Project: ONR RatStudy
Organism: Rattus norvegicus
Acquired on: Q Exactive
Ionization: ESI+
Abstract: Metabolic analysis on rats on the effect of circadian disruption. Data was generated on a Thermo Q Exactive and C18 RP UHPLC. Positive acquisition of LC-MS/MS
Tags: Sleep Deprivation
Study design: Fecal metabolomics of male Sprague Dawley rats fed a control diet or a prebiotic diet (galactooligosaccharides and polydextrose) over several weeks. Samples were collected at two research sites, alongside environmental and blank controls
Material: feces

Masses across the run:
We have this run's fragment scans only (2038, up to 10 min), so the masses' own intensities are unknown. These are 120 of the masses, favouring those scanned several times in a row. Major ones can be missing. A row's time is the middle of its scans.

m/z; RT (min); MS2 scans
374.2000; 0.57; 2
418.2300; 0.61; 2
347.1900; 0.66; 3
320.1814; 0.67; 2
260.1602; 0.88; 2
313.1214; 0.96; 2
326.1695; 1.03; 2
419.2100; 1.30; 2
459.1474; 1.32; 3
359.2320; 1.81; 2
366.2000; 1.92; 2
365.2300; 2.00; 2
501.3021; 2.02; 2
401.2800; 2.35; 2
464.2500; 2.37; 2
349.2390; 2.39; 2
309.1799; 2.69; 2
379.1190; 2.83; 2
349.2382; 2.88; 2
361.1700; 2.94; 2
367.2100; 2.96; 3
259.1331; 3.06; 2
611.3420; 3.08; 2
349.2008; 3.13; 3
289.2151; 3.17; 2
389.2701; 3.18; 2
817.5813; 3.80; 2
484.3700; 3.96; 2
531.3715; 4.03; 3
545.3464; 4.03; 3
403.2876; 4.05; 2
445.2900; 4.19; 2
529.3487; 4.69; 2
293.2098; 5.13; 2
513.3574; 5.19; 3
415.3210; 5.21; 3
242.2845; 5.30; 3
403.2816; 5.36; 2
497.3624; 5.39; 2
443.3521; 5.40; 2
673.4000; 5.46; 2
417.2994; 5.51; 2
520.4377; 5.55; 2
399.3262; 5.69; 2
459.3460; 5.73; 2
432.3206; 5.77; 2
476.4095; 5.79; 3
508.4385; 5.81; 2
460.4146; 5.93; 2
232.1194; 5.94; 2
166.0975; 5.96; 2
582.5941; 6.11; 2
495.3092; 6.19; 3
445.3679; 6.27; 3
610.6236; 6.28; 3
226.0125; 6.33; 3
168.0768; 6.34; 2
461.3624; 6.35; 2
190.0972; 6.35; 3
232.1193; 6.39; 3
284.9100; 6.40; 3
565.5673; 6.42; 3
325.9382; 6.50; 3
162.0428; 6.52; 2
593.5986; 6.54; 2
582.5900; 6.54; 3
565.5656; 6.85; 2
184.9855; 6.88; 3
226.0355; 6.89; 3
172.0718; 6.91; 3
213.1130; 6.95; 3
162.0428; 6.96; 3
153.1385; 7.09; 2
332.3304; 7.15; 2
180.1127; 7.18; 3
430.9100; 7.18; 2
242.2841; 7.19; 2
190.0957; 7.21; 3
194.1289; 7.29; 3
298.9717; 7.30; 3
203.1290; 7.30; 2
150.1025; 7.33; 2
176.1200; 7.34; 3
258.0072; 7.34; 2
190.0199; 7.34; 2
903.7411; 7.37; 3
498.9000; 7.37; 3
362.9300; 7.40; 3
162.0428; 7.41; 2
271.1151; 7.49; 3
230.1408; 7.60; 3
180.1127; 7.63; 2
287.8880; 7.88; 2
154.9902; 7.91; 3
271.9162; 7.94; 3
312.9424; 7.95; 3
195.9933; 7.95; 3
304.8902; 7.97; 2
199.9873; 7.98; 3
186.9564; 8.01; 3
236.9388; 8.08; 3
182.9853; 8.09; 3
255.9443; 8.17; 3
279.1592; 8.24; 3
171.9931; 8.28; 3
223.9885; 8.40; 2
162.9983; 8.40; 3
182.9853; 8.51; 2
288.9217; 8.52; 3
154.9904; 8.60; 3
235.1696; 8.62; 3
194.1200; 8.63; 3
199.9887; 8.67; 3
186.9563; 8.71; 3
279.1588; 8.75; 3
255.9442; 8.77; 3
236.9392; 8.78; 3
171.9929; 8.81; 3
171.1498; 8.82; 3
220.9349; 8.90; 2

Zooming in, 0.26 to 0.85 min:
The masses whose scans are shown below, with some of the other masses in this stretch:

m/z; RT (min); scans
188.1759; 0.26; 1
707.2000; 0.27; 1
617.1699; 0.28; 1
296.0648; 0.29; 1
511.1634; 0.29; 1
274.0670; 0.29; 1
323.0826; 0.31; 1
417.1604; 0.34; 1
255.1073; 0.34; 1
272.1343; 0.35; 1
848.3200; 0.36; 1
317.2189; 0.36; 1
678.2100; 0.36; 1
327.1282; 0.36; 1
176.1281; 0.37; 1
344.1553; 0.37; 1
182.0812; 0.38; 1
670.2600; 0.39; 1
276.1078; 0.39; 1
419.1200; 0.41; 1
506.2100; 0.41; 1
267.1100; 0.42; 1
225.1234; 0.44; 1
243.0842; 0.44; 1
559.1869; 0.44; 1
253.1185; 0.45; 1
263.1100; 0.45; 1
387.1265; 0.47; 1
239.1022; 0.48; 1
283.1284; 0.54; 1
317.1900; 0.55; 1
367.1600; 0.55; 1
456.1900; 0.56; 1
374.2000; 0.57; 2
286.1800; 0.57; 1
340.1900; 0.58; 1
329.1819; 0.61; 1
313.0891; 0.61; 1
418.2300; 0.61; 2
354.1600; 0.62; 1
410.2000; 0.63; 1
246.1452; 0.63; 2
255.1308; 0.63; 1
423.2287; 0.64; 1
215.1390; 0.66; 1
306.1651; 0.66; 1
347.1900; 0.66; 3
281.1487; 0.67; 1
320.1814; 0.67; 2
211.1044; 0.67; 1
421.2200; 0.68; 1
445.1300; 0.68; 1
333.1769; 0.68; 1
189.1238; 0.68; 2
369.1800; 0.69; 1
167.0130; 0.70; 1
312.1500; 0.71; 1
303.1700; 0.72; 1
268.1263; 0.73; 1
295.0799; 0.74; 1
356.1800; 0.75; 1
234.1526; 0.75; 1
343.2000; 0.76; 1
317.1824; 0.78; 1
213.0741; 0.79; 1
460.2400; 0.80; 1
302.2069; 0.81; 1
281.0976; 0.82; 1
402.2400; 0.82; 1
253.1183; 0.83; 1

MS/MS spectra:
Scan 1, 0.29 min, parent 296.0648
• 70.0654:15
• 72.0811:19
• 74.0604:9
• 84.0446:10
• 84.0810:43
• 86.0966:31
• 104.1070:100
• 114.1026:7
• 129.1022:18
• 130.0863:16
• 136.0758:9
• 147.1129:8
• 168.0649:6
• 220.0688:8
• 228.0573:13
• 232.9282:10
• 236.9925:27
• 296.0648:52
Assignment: [M+K]+ of C8H20NO6P, probably Glycero-3-phosphocholine, C[N+](C)(C)CCOP(=O)([O-])OCC(O)CO. Confidence 0.75.
Chance of each structure for C8H20NO6P [M+K]+:
- 0.75 Glycero-3-phosphocholine, C[N+](C)(C)CCOP(=O)([O-])OCC(O)CO
- 0.25 other
Peaks:
- 70.0654: C4H8N+
- 72.0811: C4H10N+
- 74.0604: C3H8NO+
- 84.0446: C4H6NO+
- 84.0810: C5H10N+
- 86.0966: C5H12N+
- 104.1070: C5H14NO+ choline
- 130.0863: C6H12NO2+
- 136.0758: C8H10NO+
- 168.0649: C8H10NO3+
- 236.9925: C5H11KO6P+ from *CCOP(=O)([O-])OCC(O)CO
- 296.0648: C8H20KNO6P+ precursor

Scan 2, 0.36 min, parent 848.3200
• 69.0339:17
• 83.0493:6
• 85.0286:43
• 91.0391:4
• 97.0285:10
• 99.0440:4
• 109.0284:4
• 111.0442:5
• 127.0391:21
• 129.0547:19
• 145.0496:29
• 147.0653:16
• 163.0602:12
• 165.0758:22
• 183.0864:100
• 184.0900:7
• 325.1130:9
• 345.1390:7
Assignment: Fragments with one fitting formula: 85.0286 C4H5O2+, 69.0339 C4H5O+.

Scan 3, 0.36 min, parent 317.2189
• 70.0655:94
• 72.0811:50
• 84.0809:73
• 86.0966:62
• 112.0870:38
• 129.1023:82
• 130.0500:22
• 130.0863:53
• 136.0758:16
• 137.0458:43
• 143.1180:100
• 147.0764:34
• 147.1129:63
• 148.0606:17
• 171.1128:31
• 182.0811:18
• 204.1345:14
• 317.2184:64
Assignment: C14H29N4O4+; most likely C14H28N4O4 as [M+H]+. No structure assigned. Confidence 0.96. Class: Polypeptides.
Chance of each structure for C14H28N4O4 [M+H]+:
- 0.09 leucylglycyllysine, CC(C)CC(N)C(=O)NCC(=O)NC(CCCCN)C(=O)O
- 0.07 isoleucylglycyllysine, CCC(C)C(N)C(=O)NCC(=O)NC(CCCCN)C(=O)O
- 0.04 glycylisoleucyllysine, CCC(C)C(NC(=O)CN)C(=O)NC(CCCCN)C(=O)O
- 0.80 other
Peaks:
- 70.0655: C4H8N+
- 72.0811: C4H10N+
- 84.0809: C5H10N+
- 86.0966: C5H12N+
- 112.0870: C5H10N3+
- 129.1023: C6H13N2O+
- 130.0500: C5H8NO3+
- 130.0863: C6H12NO2+
- 136.0758: C8H10NO+
- 137.0458: C5H5N4O+
- 143.1180: C7H15N2O+
- 147.0764: C5H11N2O3+
- 147.1129: C6H15N2O2+
- 148.0606: C5H10NO4+
- 171.1128: C8H15N2O2+
- 204.1345: C8H18N3O3+
- 317.2184: C14H29N4O4+ precursor

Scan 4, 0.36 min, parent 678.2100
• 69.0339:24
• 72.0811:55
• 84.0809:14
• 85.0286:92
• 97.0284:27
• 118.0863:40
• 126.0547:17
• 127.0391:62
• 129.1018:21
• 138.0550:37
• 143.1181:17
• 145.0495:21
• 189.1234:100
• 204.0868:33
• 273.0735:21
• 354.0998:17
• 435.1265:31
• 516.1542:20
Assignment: Fragments with one fitting formula: 118.0863 C5H12NO2+, 85.0286 C4H5O2+, 84.0809 C5H10N+, 72.0811 C4H10N+, 69.0339 C4H5O+.

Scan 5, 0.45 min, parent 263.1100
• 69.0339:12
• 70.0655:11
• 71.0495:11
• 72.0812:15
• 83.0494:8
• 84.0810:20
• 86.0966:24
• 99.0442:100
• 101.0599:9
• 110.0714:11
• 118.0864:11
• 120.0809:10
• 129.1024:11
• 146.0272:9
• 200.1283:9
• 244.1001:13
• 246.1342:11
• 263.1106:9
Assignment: Fragments with one fitting formula: 118.0864 C5H12NO2+, 86.0966 C5H12N+, 84.0810 C5H10N+, 83.0494 C5H7O+, 72.0812 C4H10N+, 71.0495 C4H7O+, 70.0655 C4H8N+, 69.0339 C4H5O+.

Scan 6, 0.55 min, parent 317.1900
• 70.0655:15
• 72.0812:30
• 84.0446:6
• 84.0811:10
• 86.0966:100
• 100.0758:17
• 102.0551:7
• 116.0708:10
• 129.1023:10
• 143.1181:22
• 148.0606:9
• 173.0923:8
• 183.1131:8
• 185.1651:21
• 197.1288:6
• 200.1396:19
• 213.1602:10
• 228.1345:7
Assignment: Fragments with one fitting formula: 116.0708 C5H10NO2+, 102.0551 C4H8NO2+, 86.0966 C5H12N+, 84.0811 C5H10N+, 84.0446 C4H6NO+, 72.0812 C4H10N+, 70.0655 C4H8N+. Formula candidates: C15H29N2O3S+, score 0.22.

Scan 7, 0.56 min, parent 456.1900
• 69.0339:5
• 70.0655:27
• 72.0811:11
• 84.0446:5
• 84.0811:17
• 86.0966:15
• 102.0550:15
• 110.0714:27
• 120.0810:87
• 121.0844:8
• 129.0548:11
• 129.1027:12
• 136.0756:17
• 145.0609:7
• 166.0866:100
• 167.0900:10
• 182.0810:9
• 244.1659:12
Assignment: Best ion formula, uncertain: C21H30NO10+. Confidence 0.82.
Peaks:
- 69.0339: C4H5O+
- 70.0655: C4H8N+
- 72.0811: C4H10N+
- 84.0446: C4H6NO+
- 84.0811: C5H10N+
- 86.0966: C5H12N+
- 102.0550: C4H8NO2+
- 120.0810: C8H10N+
- 129.0548: C6H9O3+
- 136.0756: C8H10NO+
- 166.0866: C9H12NO2+
- 182.0810: C9H12NO3+

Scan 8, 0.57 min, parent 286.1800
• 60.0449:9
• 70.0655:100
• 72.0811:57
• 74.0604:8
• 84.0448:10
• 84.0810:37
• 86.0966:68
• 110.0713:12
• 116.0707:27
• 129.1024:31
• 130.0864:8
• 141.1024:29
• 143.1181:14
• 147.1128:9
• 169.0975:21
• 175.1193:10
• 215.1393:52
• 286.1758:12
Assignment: Formula candidates: C18H24NO2+, score 0.51. Top candidate: [M+H]+ of C18H23NO2. Assuming C18H24NO2+: fragments: 130.0864 C6H12NO2+, 116.0707 C5H10NO2+, 86.0966 C5H12N+, 84.0810 C5H10N+, 84.0448 C4H6NO+, 74.0604 C3H8NO+, 72.0811 C4H10N+, 70.0655 C4H8N+, 60.0449 C2H6NO+.

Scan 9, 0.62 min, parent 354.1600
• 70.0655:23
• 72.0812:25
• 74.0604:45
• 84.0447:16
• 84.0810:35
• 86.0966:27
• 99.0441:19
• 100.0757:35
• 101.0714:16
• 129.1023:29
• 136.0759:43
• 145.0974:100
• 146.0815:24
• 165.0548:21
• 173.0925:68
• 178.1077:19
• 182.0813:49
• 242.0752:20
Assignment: Fragments with one fitting formula: 146.0815 C6H12NO3+, 145.0974 C6H13N2O2+, 136.0759 C8H10NO+, 101.0714 C4H9N2O+, 86.0966 C5H12N+, 84.0810 C5H10N+, 84.0447 C4H6NO+, 74.0604 C3H8NO+, 72.0812 C4H10N+, 70.0655 C4H8N+.

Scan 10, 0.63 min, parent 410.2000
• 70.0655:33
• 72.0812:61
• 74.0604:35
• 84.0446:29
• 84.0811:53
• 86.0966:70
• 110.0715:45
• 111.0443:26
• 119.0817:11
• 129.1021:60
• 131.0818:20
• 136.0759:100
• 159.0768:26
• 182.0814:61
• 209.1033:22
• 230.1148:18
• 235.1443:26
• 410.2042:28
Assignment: Best ion formula, uncertain: C16H29N5NaO6+. Another ion of the same compound would help confirm this. Confidence 0.53.
Peaks:
- 70.0655: C4H8N+
- 72.0812: C4H10N+
- 74.0604: C3H8NO+
- 84.0446: C4H6NO+
- 84.0811: C5H10N+
- 86.0966: C5H12N+
- 110.0715: C5H8N3+
- 111.0443: C6H7O2+
- 119.0817: C4H11N2O2+
- 129.1021: C6H13N2O+
- 131.0818: C5H11N2O2+
- 136.0759: C8H10NO+
- 159.0768: C6H11N2O3+
- 182.0814: C9H12NO3+
- 235.1443: C13H19N2O2+
- 410.2042: C16H29N5NaO6+ precursor

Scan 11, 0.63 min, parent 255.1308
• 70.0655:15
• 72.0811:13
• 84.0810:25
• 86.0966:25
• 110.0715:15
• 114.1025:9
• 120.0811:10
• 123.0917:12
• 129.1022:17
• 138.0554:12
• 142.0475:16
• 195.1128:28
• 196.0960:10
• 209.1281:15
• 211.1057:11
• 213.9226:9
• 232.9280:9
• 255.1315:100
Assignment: Best ion formula, uncertain: C10H20N2NaO4+. A better scan would help confirm this. Confidence 0.73.
Peaks:
- 70.0655: C4H8N+
- 72.0811: C4H10N+
- 84.0810: C5H10N+
- 86.0966: C5H12N+
- 120.0811: C8H10N+
- 123.0917: C7H11N2+
- 129.1022: C6H13N2O+
- 138.0554: C7H8NO2+
- 142.0475: C4H9NNaO3+
- 195.1128: C10H15N2O2+
- 196.0960: C10H14NO3+
- 211.1057: C8H16N2NaO3+ loss of C2H4O
- 255.1315: C10H20N2NaO4+ precursor

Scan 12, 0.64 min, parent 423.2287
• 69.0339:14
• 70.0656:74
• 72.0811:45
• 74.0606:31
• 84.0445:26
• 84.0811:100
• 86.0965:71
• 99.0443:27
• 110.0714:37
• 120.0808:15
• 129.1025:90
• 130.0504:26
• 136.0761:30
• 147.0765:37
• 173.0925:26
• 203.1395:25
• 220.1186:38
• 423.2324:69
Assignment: Fragments with one fitting formula: 147.0765 C5H11N2O3+, 136.0761 C8H10NO+, 130.0504 C5H8NO3+, 129.1025 C6H13N2O+, 120.0808 C8H10N+, 86.0965 C5H12N+, 84.0811 C5H10N+, 84.0445 C4H6NO+, 74.0606 C3H8NO+, 72.0811 C4H10N+, 70.0656 C4H8N+, 69.0339 C4H5O+. Formula candidates: C25H31N2O4+, score 0.32.

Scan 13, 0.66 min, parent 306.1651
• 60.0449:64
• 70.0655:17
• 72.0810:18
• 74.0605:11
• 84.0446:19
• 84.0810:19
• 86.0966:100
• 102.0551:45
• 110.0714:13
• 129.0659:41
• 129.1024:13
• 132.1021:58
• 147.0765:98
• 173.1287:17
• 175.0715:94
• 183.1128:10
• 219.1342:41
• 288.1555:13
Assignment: Tentatively Ser-Ser-Ile, CCC(C)C(NC(=O)C(CO)NC(=O)C(N)CO)C(=O)O or a related isomer (C12H23N3O6, [M+H]+). Confidence 0.52. Class: Polypeptides.
Peaks:
- 60.0449: C2H6NO+
- 70.0655: C4H8N+
- 72.0810: C4H10N+
- 74.0605: C3H8NO+
- 84.0446: C4H6NO+
- 84.0810: C5H10N+
- 86.0966: C5H12N+
- 102.0551: C4H8NO2+
- 110.0714: C5H8N3+
- 129.0659: C5H9N2O2+
- 129.1024: C6H13N2O+
- 132.1021: C6H14NO2+
- 147.0765: C5H11N2O3+
- 173.1287: C8H17N2O2+
- 175.0715: C6H11N2O4+
- 183.1128: C9H15N2O2+
- 219.1342: C9H19N2O4+ loss of C3H5NO2
- 288.1555: C12H22N3O5+ loss of H2O

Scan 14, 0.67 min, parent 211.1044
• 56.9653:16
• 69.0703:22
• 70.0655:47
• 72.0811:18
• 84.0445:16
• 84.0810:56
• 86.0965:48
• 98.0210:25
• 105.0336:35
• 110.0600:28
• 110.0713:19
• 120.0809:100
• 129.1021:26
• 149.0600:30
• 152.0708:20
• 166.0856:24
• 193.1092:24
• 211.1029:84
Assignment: Fragments with one fitting formula: 86.0965 C5H12N+, 84.0810 C5H10N+, 84.0445 C4H6NO+, 72.0811 C4H10N+, 70.0655 C4H8N+, 69.0703 C5H9+.

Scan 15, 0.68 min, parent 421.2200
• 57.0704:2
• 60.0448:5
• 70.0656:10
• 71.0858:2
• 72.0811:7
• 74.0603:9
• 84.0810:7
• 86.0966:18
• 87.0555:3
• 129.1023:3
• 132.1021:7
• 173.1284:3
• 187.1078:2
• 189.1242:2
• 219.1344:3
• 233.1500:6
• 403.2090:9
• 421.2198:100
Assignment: Precursor loses H2O to 403.2090. Fragments with one fitting formula: 87.0555 C3H7N2O+, 86.0966 C5H12N+, 84.0810 C5H10N+, 74.0603 C3H8NO+, 72.0811 C4H10N+, 71.0858 C5H11+, 70.0656 C4H8N+, 60.0448 C2H6NO+, 57.0704 C4H9+. Formula candidates: C18H33N2O9+, score 0.21; C19H29N6O5+, score 0.10.

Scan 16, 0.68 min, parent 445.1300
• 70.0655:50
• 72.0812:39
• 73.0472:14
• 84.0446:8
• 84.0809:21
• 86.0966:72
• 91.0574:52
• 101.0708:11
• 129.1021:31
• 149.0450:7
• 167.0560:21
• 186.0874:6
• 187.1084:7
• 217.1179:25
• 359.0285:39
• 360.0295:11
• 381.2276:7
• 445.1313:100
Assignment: Reads as metal adduct ion. A better scan would help confirm this. Confidence 0.94.

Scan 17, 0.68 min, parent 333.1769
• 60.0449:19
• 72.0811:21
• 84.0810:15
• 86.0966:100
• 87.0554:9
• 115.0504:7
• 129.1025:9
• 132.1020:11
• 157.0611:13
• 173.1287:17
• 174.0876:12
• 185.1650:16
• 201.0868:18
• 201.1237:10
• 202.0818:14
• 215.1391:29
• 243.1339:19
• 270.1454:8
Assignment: Tentatively Leu-Asn-Ser, CC(C)CC(N)C(=O)NC(CC(N)=O)C(=O)NC(CO)C(=O)O or a related isomer (C13H24N4O6, [M+H]+). Confidence 0.50.
Peaks:
- 60.0449: C2H6NO+
- 72.0811: C4H10N+
- 84.0810: C5H10N+
- 86.0966: C5H12N+
- 87.0554: C3H7N2O+
- 115.0504: C4H7N2O2+
- 129.1025: C6H13N2O+
- 132.1020: C6H14NO2+
- 157.0611: C6H9N2O3+
- 173.1287: C8H17N2O2+
- 174.0876: C6H12N3O3+
- 185.1650: C10H21N2O+
- 201.0868: C8H13N2O4+
- 201.1237: C9H17N2O3+
- 202.0818: C7H12N3O4+
- 215.1391: C10H19N2O3+
- 243.1339: C11H19N2O4+ loss of C2H6N2O2
- 270.1454: C12H20N3O4+ loss of CH5NO2

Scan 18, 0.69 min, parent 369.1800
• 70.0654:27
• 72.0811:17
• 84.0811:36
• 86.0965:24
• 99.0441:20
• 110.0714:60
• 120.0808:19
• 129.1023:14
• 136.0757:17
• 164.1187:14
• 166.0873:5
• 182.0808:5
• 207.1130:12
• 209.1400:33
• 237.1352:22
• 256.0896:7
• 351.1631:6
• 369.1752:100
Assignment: Fragments with one fitting formula: 166.0873 C9H12NO2+, 120.0808 C8H10N+, 86.0965 C5H12N+, 84.0811 C5H10N+, 72.0811 C4H10N+, 70.0654 C4H8N+.

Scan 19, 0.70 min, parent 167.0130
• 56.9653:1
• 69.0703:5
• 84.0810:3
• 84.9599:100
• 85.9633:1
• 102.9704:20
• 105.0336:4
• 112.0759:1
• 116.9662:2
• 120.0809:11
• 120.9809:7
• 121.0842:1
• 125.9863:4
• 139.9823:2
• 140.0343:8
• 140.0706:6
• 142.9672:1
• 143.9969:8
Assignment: Probably not a sample metabolite as such: calcium adduct ion, CaC5H7N2O2+. Confidence 0.86.

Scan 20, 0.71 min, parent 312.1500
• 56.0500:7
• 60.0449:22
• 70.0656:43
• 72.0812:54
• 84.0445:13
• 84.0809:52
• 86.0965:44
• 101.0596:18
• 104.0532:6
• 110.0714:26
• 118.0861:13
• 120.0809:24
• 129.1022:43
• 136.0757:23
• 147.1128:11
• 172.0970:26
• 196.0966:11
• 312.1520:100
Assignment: Fragments with one fitting formula: 147.1128 C6H15N2O2+, 120.0809 C8H10N+, 86.0965 C5H12N+, 84.0809 C5H10N+, 84.0445 C4H6NO+, 72.0812 C4H10N+, 70.0656 C4H8N+, 60.0449 C2H6NO+, 56.0500 C3H6N+.

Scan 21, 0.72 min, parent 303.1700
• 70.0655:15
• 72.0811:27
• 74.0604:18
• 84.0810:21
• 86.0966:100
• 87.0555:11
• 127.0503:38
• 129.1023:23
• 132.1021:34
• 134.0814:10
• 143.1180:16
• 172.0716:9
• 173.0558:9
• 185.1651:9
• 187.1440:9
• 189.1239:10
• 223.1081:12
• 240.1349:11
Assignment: Formula candidates: C17H23N2O3+, score 0.57. Top candidate: [M+H]+ of C17H22N2O3. Assuming C17H23N2O3+: assigned product ions: 223.1081 C11H15N2O3+, 189.1239 C8H17N2O3+, 187.1440 C9H19N2O2+, 143.1180 C7H15N2O+, 134.0814 C5H12NO3+, 132.1021 C6H14NO2+, 129.1023 C6H13N2O+, 127.0503 C5H7N2O2+, 87.0555 C3H7N2O+, 86.0966 C5H12N+, 84.0810 C5H10N+, 74.0604 C3H8NO+, 72.0811 C4H10N+, 70.0655 C4H8N+.

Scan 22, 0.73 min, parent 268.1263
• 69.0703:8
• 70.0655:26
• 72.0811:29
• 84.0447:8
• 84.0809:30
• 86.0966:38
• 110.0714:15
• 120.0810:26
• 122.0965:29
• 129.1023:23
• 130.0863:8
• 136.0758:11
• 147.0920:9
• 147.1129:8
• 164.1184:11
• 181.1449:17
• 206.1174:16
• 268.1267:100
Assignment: C10H19N3NaO4+; most likely C10H19N3O4 as [M+Na]+. No structure assigned. Confidence 0.89. Class: Carboxylic acids and derivatives. Another ion of the same compound would help confirm this.
Peaks:
- 69.0703: C5H9+
- 70.0655: C4H8N+
- 72.0811: C4H10N+
- 84.0447: C4H6NO+
- 84.0809: C5H10N+
- 86.0966: C5H12N+
- 110.0714: C5H8N3+
- 120.0810: C8H10N+
- 122.0965: C8H12N+
- 129.1023: C6H13N2O+
- 130.0863: C6H12NO2+
- 136.0758: C8H10NO+
- 147.0920: C9H11N2+
- 147.1129: C6H15N2O2+
- 164.1184: C9H14N3+
- 268.1267: C10H19N3NaO4+ precursor

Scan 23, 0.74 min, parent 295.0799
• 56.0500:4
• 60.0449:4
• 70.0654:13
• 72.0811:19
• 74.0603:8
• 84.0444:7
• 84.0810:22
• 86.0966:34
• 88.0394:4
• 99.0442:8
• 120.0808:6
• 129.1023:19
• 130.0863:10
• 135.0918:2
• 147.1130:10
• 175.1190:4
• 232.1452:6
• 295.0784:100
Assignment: Fragments with one fitting formula: 147.1130 C6H15N2O2+, 120.0808 C8H10N+, 88.0394 C3H6NO2+, 86.0966 C5H12N+, 84.0810 C5H10N+, 84.0444 C4H6NO+, 74.0603 C3H8NO+, 72.0811 C4H10N+, 70.0654 C4H8N+, 60.0449 C2H6NO+, 56.0500 C3H6N+. Formula candidates: C8H16N4O6P+, score 0.10.

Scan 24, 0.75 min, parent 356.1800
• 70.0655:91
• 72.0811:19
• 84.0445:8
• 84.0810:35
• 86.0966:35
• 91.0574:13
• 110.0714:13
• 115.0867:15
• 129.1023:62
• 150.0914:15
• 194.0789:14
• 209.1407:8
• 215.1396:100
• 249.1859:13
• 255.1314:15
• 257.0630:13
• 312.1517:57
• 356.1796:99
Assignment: Fragments with one fitting formula: 115.0867 C5H11N2O+, 86.0966 C5H12N+, 84.0810 C5H10N+, 84.0445 C4H6NO+, 72.0811 C4H10N+, 70.0655 C4H8N+.

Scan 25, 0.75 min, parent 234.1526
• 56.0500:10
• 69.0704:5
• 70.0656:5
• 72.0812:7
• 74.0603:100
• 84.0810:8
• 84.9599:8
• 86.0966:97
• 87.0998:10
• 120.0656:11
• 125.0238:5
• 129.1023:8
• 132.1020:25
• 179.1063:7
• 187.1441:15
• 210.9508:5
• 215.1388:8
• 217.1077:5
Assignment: Best ion formula, uncertain: C10H21N2O4+. The selected precursor is its M+1 isotope peak. Confidence 0.73.

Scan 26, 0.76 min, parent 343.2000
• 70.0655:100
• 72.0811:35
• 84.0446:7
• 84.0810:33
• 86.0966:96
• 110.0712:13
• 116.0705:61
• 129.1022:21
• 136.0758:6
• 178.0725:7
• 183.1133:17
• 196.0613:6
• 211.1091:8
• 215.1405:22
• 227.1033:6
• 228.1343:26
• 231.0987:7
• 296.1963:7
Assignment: Tentatively Leu-Asn-Pro, CC(C)CC(N)C(=O)NC(CC(N)=O)C(=O)N1CCCC1C(=O)O or a related isomer (C15H26N4O5, [M+H]+). Confidence 0.51.
Chance of each structure for C15H26N4O5 [M+H]+:
- 0.38 Leu-Asn-Pro, CC(C)CC(N)C(=O)NC(CC(N)=O)C(=O)N1CCCC1C(=O)O
- 0.07 Ile-Asn-Pro, CCC(C)C(N)C(=O)NC(CC(N)=O)C(=O)N1CCCC1C(=O)O
- 0.55 other
Peaks:
- 70.0655: C4H8N+
- 72.0811: C4H10N+
- 84.0446: C4H6NO+
- 84.0810: C5H10N+
- 86.0966: C5H12N+
- 110.0712: C5H8N3+
- 116.0705: C5H10NO2+
- 129.1022: C6H13N2O+
- 136.0758: C8H10NO+
- 183.1133: C9H15N2O2+
- 196.0613: C9H10NO4+
- 211.1091: C10H15N2O3+
- 227.1033: C10H15N2O4+
- 228.1343: C10H18N3O3+
- 231.0987: C9H15N2O5+

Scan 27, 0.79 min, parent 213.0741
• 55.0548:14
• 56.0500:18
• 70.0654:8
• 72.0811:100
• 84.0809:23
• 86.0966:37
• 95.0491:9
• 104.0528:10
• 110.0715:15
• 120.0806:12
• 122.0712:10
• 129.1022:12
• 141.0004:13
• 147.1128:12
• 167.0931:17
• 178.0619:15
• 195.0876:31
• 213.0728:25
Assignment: Best ion formula, uncertain: C6H14KN4O2+. This spectrum alone may not be enough to confirm it. Confidence 0.53.
Chance of each structure for C6H14N4O2 [M+K]+:
- 0.14 Arginine, NC(N)=NCCCC(N)C(=O)O
- 0.86 other
Peaks:
- 55.0548: C4H7+
- 56.0500: C3H6N+
- 70.0654: C4H8N+
- 72.0811: C4H10N+
- 84.0809: C5H10N+
- 86.0966: C5H12N+
- 110.0715: C5H8N3+
- 122.0712: C6H8N3+
- 129.1022: C6H13N2O+ loss of HKN2O
- 213.0728: C6H14KN4O2+ precursor

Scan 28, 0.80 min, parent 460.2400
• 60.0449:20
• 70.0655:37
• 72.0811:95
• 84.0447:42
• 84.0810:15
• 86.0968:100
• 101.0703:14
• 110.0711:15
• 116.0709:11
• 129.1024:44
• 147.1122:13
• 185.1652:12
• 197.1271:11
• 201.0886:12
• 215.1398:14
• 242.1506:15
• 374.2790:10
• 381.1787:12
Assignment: C19H34N5O8+; most likely C19H33N5O8 as [M+H]+. No structure assigned. Confidence 0.82.
Peaks:
- 60.0449: C2H6NO+
- 70.0655: C4H8N+
- 72.0811: C4H10N+
- 84.0447: C4H6NO+
- 84.0810: C5H10N+
- 86.0968: C5H12N+
- 101.0703: C4H9N2O+
- 110.0711: C5H8N3+
- 116.0709: C5H10NO2+
- 129.1024: C6H13N2O+
- 147.1122: C6H15N2O2+
- 185.1652: C10H21N2O+
- 197.1271: C8H15N5O+•
- 215.1398: C10H19N2O3+
- 242.1506: C11H20N3O3+

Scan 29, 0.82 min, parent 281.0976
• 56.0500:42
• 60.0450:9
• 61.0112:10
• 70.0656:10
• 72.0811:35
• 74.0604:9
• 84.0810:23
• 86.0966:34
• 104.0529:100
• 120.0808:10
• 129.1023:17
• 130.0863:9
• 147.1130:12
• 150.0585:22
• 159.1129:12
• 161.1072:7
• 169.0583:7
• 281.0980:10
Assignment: Likely H-met-met-oh, CSCCC(N)C(=O)NC(CCSC)C(=O)O or a close isomer (C10H20N2O3S2, [M+H]+). Confidence 0.74. Class: Carboxylic acids and derivatives.
Peaks:
- 56.0500: C3H6N+
- 60.0450: C2H6NO+
- 61.0112: C2H5S+
- 70.0656: C4H8N+
- 72.0811: C4H10N+
- 74.0604: C3H8NO+
- 84.0810: C5H10N+
- 86.0966: C5H12N+
- 104.0529: C4H10NS+
- 120.0808: C8H10N+
- 129.1023: C6H13N2O+
- 130.0863: C6H12NO2+
- 147.1130: C6H15N2O2+
- 150.0585: C5H12NO2S+
- 159.1129: C7H15N2O2+
- 161.1072: C10H13N2+
- 281.0980: C10H21N2O3S2+ precursor

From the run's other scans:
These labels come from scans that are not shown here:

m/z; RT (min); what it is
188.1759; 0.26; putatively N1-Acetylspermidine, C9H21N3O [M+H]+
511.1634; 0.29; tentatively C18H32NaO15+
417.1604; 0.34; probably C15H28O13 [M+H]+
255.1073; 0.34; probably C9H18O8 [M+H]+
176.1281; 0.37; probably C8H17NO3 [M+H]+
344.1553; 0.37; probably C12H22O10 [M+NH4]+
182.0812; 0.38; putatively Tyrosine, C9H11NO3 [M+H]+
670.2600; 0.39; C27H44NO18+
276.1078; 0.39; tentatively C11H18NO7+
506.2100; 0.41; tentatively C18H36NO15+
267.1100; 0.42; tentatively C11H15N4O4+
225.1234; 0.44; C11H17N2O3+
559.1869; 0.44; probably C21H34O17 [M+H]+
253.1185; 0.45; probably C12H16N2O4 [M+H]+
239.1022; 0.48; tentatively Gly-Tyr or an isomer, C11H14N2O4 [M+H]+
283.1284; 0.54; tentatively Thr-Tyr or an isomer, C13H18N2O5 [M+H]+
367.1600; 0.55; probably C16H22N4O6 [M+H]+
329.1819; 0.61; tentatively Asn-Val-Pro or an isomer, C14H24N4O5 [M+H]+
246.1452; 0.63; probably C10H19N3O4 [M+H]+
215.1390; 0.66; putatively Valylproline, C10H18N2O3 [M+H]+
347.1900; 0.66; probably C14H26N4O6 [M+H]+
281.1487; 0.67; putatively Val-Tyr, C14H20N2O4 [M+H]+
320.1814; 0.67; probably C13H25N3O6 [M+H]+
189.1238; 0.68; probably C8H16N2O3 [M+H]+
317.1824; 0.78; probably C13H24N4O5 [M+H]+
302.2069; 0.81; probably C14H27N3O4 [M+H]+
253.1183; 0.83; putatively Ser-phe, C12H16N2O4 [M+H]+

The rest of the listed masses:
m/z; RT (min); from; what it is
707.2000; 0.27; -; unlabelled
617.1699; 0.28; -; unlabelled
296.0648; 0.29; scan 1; likely Glycero-3-phosphocholine, C8H20NO6P [M+K]+
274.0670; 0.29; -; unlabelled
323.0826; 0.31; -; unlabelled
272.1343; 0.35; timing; probably [M+NH4]+ of the molecule that gives 255.1073 (C9H18O8)
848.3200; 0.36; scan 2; unlabelled
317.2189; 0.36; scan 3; probably C14H28N4O4 [M+H]+
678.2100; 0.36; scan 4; unlabelled
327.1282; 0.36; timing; probably [M+H]+ of the molecule that gives 344.1553 (C12H22O10)
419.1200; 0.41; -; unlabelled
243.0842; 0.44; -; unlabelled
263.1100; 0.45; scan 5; unlabelled
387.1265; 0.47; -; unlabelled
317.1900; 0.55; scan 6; unlabelled
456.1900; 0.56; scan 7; tentatively C21H30NO10+
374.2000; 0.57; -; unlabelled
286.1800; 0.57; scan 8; unlabelled
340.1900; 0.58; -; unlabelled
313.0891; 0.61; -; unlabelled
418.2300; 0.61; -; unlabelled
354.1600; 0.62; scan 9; unlabelled
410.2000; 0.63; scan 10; tentatively C16H29N5NaO6+
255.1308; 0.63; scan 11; tentatively C10H20N2NaO4+
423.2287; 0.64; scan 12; unlabelled
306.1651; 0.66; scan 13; tentatively Ser-Ser-Ile or an isomer, C12H23N3O6 [M+H]+
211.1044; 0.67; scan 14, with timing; probably [M+Na]+ of the molecule that gives 189.1238 (C8H16N2O3)
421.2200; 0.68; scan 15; unlabelled
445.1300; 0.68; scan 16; probably a metal adduct ion
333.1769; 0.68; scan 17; tentatively Leu-Asn-Ser or an isomer, C13H24N4O6 [M+H]+
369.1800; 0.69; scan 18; unlabelled
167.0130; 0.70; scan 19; probably a calcium adduct ion
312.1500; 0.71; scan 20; unlabelled
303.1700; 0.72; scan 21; unlabelled
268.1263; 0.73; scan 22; probably C10H19N3O4 [M+Na]+
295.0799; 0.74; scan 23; unlabelled
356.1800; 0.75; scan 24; unlabelled
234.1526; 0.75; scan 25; perhaps an isotope peak of C10H21N2O4+
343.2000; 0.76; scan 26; tentatively Leu-Asn-Pro or an isomer, C15H26N4O5 [M+H]+
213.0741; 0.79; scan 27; tentatively C6H14KN4O2+
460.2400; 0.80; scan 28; probably C19H33N5O8 [M+H]+
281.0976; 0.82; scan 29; likely H-met-met-oh or an isomer, C10H20N2O3S2 [M+H]+
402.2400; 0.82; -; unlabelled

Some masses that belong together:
- At 0.34 min, 2 masses probably come from one molecule, C9H18O8: 255.1073 [M+H]+ and 272.1343 [M+NH4]+.
- At 0.37 min, 2 masses probably come from one molecule, C12H22O10: 344.1553 [M+NH4]+ and 327.1282 [M+H]+.
- At 0.68 min, 2 masses probably come from one molecule, C8H16N2O3: 189.1238 [M+H]+ and 211.1044 [M+Na]+.